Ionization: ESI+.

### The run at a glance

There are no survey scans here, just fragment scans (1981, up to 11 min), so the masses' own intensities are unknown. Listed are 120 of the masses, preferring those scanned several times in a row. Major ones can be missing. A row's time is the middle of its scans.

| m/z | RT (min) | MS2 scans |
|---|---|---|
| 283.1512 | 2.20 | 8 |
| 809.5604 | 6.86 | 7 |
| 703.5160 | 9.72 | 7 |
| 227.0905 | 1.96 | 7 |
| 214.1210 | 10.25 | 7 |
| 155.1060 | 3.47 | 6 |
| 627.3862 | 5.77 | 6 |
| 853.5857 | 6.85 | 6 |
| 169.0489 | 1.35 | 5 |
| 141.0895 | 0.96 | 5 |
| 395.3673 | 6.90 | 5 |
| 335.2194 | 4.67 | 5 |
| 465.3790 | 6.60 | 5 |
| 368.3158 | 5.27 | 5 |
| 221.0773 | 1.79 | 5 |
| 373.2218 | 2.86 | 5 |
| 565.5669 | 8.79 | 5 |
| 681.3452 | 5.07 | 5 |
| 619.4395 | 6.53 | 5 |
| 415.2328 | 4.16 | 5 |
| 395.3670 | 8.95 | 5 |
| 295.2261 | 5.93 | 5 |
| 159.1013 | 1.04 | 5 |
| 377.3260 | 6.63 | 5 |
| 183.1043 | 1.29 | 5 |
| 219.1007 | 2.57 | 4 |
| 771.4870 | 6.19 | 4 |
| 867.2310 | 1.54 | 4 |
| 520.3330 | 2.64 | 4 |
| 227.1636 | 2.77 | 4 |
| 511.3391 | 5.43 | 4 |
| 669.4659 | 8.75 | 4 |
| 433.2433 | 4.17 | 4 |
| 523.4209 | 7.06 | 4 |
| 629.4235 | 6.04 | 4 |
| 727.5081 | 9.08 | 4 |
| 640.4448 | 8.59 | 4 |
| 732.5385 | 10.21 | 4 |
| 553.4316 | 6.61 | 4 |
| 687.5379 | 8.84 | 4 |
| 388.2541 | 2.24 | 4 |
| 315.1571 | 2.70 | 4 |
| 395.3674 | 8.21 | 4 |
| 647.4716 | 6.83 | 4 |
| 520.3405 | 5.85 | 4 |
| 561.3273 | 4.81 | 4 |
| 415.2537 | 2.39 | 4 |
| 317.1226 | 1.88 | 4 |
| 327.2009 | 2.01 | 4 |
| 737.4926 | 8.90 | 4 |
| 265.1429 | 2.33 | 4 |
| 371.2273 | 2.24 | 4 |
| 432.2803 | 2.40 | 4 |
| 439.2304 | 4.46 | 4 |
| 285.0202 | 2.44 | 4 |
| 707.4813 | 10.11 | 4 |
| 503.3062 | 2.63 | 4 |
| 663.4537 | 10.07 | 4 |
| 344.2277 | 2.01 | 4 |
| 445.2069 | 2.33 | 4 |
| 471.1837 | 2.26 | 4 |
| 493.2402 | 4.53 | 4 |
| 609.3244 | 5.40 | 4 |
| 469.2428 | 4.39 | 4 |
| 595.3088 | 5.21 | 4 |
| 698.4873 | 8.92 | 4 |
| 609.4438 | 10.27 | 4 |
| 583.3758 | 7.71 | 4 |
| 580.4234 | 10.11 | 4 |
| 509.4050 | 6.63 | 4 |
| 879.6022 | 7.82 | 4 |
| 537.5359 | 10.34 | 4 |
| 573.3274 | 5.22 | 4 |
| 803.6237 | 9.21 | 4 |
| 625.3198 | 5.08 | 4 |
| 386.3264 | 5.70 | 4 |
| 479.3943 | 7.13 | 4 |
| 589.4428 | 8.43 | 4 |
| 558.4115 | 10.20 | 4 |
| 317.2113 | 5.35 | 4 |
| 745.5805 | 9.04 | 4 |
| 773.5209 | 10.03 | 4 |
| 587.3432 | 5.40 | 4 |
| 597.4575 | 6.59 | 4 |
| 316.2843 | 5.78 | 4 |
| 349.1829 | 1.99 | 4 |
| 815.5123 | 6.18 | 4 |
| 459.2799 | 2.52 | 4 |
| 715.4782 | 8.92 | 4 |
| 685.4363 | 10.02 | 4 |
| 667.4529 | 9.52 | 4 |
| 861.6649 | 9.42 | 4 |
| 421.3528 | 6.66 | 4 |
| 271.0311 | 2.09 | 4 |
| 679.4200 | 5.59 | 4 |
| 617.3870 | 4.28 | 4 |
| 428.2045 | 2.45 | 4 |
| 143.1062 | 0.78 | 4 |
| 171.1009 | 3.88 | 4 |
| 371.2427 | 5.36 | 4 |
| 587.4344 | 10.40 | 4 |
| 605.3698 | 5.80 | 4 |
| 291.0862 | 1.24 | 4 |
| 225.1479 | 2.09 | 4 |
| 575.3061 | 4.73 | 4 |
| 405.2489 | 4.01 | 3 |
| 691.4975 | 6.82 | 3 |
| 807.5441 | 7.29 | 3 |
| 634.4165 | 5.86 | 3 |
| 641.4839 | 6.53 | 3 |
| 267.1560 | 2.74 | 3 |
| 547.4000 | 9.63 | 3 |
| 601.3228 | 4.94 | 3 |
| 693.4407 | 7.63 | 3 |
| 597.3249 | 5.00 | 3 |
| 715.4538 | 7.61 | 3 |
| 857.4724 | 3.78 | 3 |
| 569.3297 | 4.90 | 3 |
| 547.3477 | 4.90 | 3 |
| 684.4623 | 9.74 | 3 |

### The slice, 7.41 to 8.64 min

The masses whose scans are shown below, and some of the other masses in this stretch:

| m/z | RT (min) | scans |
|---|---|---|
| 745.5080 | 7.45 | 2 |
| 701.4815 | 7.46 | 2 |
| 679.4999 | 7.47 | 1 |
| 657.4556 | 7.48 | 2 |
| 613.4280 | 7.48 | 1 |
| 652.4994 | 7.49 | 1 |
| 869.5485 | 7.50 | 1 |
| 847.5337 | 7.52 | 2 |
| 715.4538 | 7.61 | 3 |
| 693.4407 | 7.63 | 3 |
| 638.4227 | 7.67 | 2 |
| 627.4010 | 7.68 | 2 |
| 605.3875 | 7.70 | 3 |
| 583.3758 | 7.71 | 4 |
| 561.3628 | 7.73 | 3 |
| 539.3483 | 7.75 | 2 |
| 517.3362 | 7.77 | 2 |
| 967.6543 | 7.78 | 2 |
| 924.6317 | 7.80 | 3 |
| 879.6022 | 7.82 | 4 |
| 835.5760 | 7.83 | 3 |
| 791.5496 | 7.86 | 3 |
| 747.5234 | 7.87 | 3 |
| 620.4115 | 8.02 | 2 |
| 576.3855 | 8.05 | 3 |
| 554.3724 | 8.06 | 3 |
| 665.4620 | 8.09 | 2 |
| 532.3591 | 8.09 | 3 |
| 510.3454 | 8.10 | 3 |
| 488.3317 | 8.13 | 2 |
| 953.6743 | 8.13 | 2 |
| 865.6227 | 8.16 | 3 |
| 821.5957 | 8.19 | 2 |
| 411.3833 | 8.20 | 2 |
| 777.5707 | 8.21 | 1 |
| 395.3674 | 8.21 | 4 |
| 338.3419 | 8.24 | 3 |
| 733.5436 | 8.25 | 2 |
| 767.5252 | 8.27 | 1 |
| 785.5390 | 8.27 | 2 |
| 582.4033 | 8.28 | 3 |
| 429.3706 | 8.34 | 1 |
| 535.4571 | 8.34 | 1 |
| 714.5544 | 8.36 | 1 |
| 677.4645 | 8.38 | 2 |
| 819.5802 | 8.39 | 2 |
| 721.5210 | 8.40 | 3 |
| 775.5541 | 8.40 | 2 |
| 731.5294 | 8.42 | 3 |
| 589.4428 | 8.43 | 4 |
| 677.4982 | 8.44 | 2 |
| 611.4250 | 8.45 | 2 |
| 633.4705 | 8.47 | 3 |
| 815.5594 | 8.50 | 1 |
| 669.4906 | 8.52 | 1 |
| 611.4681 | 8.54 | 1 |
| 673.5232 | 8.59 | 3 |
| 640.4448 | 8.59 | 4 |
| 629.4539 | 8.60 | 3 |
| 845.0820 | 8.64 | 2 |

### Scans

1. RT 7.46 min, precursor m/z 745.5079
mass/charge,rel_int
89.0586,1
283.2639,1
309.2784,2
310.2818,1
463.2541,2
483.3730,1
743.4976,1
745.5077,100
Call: Composition C38H74NaO12+; not identified further. A better scan would help confirm this.

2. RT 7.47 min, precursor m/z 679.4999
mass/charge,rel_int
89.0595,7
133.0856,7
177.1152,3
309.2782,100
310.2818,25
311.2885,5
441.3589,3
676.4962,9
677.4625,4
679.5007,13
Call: Tentative composition C36H71O11+. Another ion of the same compound would help confirm this.
Assigned peaks: 89.0595 = C4H9O2+; 133.0856 = C6H13O3+; 309.2782 = C20H37O2+; 679.5007 = C36H71O11+ precursor

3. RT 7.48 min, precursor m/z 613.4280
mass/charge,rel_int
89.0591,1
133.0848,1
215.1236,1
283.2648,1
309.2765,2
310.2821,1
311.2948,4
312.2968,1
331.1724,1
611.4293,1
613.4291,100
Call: Composition C32H62NaO9+; not identified further. A better scan would help confirm this.

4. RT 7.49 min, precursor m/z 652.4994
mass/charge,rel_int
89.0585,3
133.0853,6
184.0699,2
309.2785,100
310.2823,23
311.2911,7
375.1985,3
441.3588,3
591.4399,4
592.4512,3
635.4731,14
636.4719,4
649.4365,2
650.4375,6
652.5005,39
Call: [M+NH4]+ of C34H66O10; a weak lead is CCCCCCCCC=CCCCCCCCC(=O)OCCOCCOCCOCCOCCOCCOCCOCCO or something close to it. Class: Fatty Acyls.
Assigned peaks: 309.2785 = C20H37O2+; 652.5005 = C34H70NO10+ precursor

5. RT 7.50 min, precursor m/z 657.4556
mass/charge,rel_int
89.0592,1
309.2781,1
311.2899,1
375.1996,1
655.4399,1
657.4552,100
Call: Comes out with scan 4, and together they fit one molecule, C34H66O10, as [M+NH4]+ there and [M+Na]+ here. [M+Na]+ of C34H66O10; a weak lead is CCCCCCCCC=CCCCCCCCC(=O)OCCOCCOCCOCCOCCOCCOCCOCCO or something close to it. Class: Fatty Acyls.
Assigned peaks: 309.2781 = C20H37O2+; 375.1996 = C18H31O8+; 657.4552 = C34H66NaO10+ precursor

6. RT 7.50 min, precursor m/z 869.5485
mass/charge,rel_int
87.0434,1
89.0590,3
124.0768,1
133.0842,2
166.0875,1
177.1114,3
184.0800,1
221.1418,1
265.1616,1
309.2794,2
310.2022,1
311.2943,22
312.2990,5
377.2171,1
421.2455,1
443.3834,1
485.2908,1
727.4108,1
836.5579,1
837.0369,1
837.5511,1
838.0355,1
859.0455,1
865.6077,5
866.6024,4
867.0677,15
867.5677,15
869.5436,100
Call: Low-mass fragments fit 89.0590 C4H9O2+, 87.0434 C4H7O2+. No confident formula. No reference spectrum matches.

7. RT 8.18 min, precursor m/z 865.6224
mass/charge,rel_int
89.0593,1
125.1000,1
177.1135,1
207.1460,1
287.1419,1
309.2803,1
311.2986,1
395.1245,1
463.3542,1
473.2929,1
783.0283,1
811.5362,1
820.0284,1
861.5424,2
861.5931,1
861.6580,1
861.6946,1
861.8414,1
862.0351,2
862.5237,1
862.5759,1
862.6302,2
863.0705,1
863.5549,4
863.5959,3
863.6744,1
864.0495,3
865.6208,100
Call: Tentative composition C44H90NaO14+. Another ion of the same compound would help confirm this.

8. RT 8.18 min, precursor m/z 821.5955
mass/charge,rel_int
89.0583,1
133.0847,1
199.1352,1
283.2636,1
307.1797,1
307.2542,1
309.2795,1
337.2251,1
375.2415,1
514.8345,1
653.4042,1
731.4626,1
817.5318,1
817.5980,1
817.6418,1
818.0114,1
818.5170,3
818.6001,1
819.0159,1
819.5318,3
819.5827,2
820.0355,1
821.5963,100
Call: Tentative composition C42H86NaO13+. Another ion of the same compound would help confirm this.

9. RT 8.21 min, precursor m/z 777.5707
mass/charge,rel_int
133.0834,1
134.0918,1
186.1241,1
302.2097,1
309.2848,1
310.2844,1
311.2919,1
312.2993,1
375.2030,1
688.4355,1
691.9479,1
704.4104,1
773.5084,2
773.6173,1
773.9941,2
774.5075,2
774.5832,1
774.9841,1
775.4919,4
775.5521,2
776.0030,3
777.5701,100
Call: Tentative composition C40H82NaO12+. Another ion of the same compound would help confirm this.

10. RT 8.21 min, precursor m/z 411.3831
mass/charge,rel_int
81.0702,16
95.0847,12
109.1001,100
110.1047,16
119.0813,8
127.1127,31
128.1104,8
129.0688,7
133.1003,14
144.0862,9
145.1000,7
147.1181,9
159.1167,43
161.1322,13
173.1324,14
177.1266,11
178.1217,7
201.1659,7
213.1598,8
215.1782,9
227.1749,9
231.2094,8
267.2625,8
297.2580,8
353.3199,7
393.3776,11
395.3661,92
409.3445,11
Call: Tentative composition C26H51O3+.
Assigned peaks: 81.0702 = C6H9+; 95.0847 = C7H11+; 109.1001 = C8H13+; 133.1003 = C10H13+; 145.1000 = C11H13+; 159.1167 = C12H15+; 161.1322 = C12H17+; 173.1324 = C13H17+; 177.1266 = C12H17O+; 215.1782 = C16H23+
Ranked candidates for C26H50O3 [M+H]+: 4-(oxolan-2-yl)butan-2-yl octadecanoate, CCCCCCCCCCCCCCCCCC(=O)OC(C)CCC1CCCO1: 21%; 6-(oxiran-2-yl)hexyl octadecanoate, CCCCCCCCCCCCCCCCCC(=O)OCCCCCCC1CO1: 5%; octyl (Z,12R)-12-hydroxyoctadec-9-enoate, CCCCCCCCOC(=O)CCCCCCCC=CCC(O)CCCCCC: 4%; not listed: 70%

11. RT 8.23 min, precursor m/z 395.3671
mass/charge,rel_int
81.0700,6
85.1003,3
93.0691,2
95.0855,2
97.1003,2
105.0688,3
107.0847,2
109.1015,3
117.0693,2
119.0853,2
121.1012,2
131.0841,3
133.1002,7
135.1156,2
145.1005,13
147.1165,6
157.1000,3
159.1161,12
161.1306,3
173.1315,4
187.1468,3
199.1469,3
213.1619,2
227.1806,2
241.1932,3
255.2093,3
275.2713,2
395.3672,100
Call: Tentative composition C29H47+. Class: Steroids and steroid derivatives.
Assigned peaks: 81.0700 = C6H9+; 85.1003 = C6H13+; 93.0691 = C7H9+; 95.0855 = C7H11+; 97.1003 = C7H13+; 105.0688 = C8H9+; 107.0847 = C8H11+; 109.1015 = C8H13+; 117.0693 = C9H9+; 119.0853 = C9H11+; 121.1012 = C9H13+; 131.0841 = C10H11+; 133.1002 = C10H13+; 135.1156 = C10H15+; 145.1005 = C11H13+; 147.1165 = C11H15+; 157.1000 = C12H13+; 159.1161 = C12H15+; 173.1315 = C13H17+; 187.1468 = C14H19+; 199.1469 = C15H19+; 213.1619 = C16H21+; 241.1932 = C18H25+; 255.2093 = C19H27+; 275.2713 = C20H35+; 395.3672 = C29H47+ precursor
Ranked candidates: Ikshusterol, CCC(CCC(C)C1CCC2C3C(O)C=C4CC(O)CCC4(C)C3CCC12C)C(C)C as [M+H-2H2O]+: 19%; Stigmast-4-ene-3,6-diol, CCC(CCC(C)C1CCC2C3CC(O)C4=CC(O)CCC4(C)C3CCC12C)C(C)C as [M+H-2H2O]+: 4%; CCC(CCC(C)C1CCC2C3C=CC4=CC=CCC4(C)C3CCC12C)C(C)C as [M+H]+: 4%; not listed: 73%

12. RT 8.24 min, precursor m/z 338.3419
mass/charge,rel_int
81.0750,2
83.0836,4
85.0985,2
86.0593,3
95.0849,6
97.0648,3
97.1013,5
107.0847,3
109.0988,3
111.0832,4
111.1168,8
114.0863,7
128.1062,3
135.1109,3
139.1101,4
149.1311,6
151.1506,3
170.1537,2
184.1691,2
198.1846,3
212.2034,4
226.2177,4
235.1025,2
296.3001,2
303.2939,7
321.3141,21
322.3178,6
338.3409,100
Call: Likely the lipid FA 22:1 amide (C22H43NO, [M+H]+).
Assigned peaks: 86.0593 = C4H8NO+; 95.0849 = C7H11+; 97.0648 = C6H9O+; 97.1013 = C7H13+; 107.0847 = C8H11+; 111.1168 = C8H15+; 128.1062 = C7H14NO+; 139.1101 = C9H15O+; 149.1311 = C11H17+; 170.1537 = C10H20NO+; 184.1691 = C11H22NO+; 198.1846 = C12H24NO+; 321.3141 = C22H41O+; 338.3409 = C22H44NO+ precursor

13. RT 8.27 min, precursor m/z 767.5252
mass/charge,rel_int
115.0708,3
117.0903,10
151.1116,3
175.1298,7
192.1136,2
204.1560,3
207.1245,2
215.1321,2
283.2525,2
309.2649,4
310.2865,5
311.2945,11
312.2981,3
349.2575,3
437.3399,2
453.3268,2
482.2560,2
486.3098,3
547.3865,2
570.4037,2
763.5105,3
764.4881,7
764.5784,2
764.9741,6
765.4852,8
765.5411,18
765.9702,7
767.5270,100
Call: Low-mass fragments fit 151.1116 C10H15O+, 117.0903 C6H13O2+. No confident formula. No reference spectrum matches.

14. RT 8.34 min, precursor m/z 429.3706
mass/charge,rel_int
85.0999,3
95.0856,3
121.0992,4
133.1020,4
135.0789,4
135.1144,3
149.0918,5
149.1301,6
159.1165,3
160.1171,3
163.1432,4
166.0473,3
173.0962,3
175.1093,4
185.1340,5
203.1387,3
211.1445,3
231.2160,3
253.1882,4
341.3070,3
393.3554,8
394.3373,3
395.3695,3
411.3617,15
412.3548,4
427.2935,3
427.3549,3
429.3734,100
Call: Low-mass fragments fit 163.1432 C7H19N2O2+, 159.1165 C12H15+, 149.0918 C5H13N2O3+, 95.0856 C7H11+. No confident formula. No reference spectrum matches.

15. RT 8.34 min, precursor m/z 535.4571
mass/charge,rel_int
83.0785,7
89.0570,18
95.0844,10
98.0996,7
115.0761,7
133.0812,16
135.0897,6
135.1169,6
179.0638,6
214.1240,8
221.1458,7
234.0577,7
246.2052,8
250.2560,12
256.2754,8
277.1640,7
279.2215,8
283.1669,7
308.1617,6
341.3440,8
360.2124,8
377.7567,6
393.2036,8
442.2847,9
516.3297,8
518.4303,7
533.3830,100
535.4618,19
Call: Tentative composition C30H63O7+. A better scan would help confirm this. Some main peaks are unassigned, so the spectrum may be mixed.

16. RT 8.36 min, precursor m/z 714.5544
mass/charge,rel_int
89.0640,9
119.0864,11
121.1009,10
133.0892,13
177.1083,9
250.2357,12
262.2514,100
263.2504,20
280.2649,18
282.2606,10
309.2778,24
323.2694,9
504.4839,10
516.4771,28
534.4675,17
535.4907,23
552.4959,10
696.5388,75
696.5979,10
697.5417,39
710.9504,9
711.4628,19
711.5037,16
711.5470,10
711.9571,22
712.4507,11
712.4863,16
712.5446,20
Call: A weak lead: SM 34:4;O2, C39H73N2O6P, [M+NH4]+.
Assigned peaks: 121.1009 = C9H13+; 262.2514 = C18H32N+; 309.2778 = C20H37O2+; 323.2694 = C17H40O3P+; 504.4839 = C32H62N3O+; 516.4771 = C34H62NO2+; 696.5388 = C39H75N3O5P+

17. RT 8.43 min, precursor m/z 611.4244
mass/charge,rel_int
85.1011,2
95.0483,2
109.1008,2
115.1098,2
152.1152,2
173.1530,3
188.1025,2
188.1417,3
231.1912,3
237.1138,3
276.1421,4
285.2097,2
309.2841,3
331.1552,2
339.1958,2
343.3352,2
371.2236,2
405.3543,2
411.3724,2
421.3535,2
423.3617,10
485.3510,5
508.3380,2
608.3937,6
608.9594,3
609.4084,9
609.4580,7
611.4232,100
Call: Low-mass fragments fit 173.1530 C10H21O2+, 109.1008 C8H13+, 85.1011 C6H13+. No confident formula. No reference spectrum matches.

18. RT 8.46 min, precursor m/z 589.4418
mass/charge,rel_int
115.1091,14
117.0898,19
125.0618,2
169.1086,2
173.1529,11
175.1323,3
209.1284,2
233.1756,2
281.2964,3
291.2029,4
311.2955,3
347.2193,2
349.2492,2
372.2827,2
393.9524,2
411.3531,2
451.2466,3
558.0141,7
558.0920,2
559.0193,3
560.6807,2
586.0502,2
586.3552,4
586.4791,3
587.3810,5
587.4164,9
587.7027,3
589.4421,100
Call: Low-mass fragments fit 173.1529 C10H21O2+. No confident formula. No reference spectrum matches.

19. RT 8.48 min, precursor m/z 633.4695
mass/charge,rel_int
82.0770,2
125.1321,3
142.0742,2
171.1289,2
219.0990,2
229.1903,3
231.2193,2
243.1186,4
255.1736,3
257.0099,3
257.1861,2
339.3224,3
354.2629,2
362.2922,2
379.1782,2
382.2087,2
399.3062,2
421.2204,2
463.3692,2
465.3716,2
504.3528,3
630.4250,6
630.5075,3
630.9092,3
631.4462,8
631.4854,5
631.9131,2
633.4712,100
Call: Tentative composition C38H65O7+. A better scan would help confirm this.

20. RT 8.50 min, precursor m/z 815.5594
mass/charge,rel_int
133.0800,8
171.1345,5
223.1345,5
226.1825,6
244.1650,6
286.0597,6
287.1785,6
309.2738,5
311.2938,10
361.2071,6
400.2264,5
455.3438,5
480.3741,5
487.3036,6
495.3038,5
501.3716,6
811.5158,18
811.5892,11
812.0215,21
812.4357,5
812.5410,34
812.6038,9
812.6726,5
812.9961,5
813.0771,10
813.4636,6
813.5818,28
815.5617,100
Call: Tentative composition C42H82NNaO10P+. What was isolated is the M+1 isotope of that ion.

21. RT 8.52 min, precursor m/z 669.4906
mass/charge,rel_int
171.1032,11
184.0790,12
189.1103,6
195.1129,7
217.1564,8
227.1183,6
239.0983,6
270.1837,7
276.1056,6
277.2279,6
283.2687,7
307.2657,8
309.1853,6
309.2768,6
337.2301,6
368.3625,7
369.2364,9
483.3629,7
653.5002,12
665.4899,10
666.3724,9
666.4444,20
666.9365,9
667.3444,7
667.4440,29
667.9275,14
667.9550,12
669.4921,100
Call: No confident formula. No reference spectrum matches.

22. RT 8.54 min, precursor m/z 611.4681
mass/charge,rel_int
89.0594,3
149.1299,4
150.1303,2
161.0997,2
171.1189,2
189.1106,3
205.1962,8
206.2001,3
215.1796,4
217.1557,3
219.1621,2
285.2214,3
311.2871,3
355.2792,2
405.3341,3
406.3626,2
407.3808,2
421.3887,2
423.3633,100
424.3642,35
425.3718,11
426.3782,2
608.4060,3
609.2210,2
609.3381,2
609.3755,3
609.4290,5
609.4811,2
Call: Tentative composition C39H63O5+. A better scan would help confirm this.

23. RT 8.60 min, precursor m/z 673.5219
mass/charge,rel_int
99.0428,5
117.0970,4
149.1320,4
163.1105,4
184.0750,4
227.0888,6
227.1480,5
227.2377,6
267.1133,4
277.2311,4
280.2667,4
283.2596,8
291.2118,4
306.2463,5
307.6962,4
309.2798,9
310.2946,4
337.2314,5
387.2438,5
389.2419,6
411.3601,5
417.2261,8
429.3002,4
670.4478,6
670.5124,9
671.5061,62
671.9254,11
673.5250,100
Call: Low-mass fragments fit 149.1320 C11H17+. No confident formula. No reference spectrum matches.

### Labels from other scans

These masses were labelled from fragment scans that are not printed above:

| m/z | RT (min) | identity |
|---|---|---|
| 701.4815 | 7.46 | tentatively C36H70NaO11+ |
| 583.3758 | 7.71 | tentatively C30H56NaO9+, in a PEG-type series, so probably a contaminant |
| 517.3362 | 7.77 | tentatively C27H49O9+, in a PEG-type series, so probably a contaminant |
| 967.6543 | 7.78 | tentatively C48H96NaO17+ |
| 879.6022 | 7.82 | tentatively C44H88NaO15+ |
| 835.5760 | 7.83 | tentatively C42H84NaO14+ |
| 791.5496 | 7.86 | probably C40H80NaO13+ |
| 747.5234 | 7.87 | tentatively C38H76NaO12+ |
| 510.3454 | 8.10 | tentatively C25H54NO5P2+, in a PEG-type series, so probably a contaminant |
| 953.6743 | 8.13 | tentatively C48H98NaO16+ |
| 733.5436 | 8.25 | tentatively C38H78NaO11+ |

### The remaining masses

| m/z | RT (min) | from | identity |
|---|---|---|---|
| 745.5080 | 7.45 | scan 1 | probably C38H74NaO12+ |
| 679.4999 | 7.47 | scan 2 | tentatively C36H71O11+ |
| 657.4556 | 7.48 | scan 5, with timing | probably [M+Na]+ of the molecule that gives 652.4994 (C34H66O10), usually a lab contaminant |
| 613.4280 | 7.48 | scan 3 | probably C32H62NaO9+ |
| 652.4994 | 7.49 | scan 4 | tentatively CCCCCCCCC=CCCCCCCCC(=O)OCCOCCOCCOCCOCCOCCOCCOCCO or an isomer, C34H66O10 [M+NH4]+, usually a lab contaminant |
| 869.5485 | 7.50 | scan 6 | unassigned |
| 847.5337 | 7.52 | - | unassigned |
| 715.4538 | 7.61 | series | probably a PEG-type polymer or detergent, in a series with steps of C2H4O |
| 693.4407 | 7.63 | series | probably a PEG-type polymer or detergent, in a series with steps of C2H4O |
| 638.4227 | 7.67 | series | probably a PEG-type polymer or detergent, in a series with steps of C2H4O |
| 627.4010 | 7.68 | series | probably a PEG-type polymer or detergent, in a series with steps of C2H4O |
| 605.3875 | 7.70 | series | probably a PEG-type polymer or detergent, in a series with steps of C2H4O |
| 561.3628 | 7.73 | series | probably a PEG-type polymer or detergent, in a series with steps of C2H4O |
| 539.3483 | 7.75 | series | probably a PEG-type polymer or detergent, in a series with steps of C2H4O |
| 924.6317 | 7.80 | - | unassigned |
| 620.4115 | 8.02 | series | probably a PEG-type polymer or detergent, in a series with steps of C2H4O |
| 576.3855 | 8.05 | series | probably a PEG-type polymer or detergent, in a series with steps of C2H4O |
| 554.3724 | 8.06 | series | probably a PEG-type polymer or detergent, in a series with steps of C2H4O |
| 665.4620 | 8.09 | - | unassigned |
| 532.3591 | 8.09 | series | probably a PEG-type polymer or detergent, in a series with steps of C2H4O |
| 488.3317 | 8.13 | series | probably a PEG-type polymer or detergent, in a series with steps of C2H4O |
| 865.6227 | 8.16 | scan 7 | tentatively C44H90NaO14+ |
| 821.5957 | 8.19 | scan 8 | tentatively C42H86NaO13+ |
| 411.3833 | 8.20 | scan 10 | tentatively C26H51O3+ |
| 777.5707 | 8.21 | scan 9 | tentatively C40H82NaO12+ |
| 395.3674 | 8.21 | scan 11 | tentatively C29H47+ |
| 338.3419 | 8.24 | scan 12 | likely FA 22:1 amide, C22H43NO [M+H]+, usually a lab contaminant |
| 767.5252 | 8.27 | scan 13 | unassigned |
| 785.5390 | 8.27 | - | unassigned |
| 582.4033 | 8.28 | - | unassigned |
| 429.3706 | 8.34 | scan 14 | unassigned |
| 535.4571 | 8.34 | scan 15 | tentatively C30H63O7+ (the spectrum may be mixed) |
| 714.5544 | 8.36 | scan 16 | tentatively SM 34:4;O2, C39H73N2O6P [M+NH4]+ |
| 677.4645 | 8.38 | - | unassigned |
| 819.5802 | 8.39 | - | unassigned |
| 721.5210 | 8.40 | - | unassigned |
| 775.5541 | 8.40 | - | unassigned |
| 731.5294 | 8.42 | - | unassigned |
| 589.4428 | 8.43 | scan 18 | unassigned |
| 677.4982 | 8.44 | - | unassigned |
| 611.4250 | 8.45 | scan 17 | unassigned |
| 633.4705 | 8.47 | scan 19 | tentatively C38H65O7+ |
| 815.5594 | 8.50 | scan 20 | perhaps an isotope peak of C42H82NNaO10P+ |
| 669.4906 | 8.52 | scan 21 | unassigned |
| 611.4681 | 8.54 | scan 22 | tentatively C39H63O5+ |
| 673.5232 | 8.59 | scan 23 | unassigned |
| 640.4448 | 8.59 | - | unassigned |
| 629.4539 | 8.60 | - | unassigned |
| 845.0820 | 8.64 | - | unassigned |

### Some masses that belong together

- At 7.49 min, 2 masses probably come from one molecule, tentatively CCCCCCCCC=CCCCCCCCC(=O)OCCOCCOCCOCCOCCOCCOCCOCCO or an isomer (C34H66O10), usually a lab contaminant: 652.4994 [M+NH4]+ and 657.4556 [M+Na]+.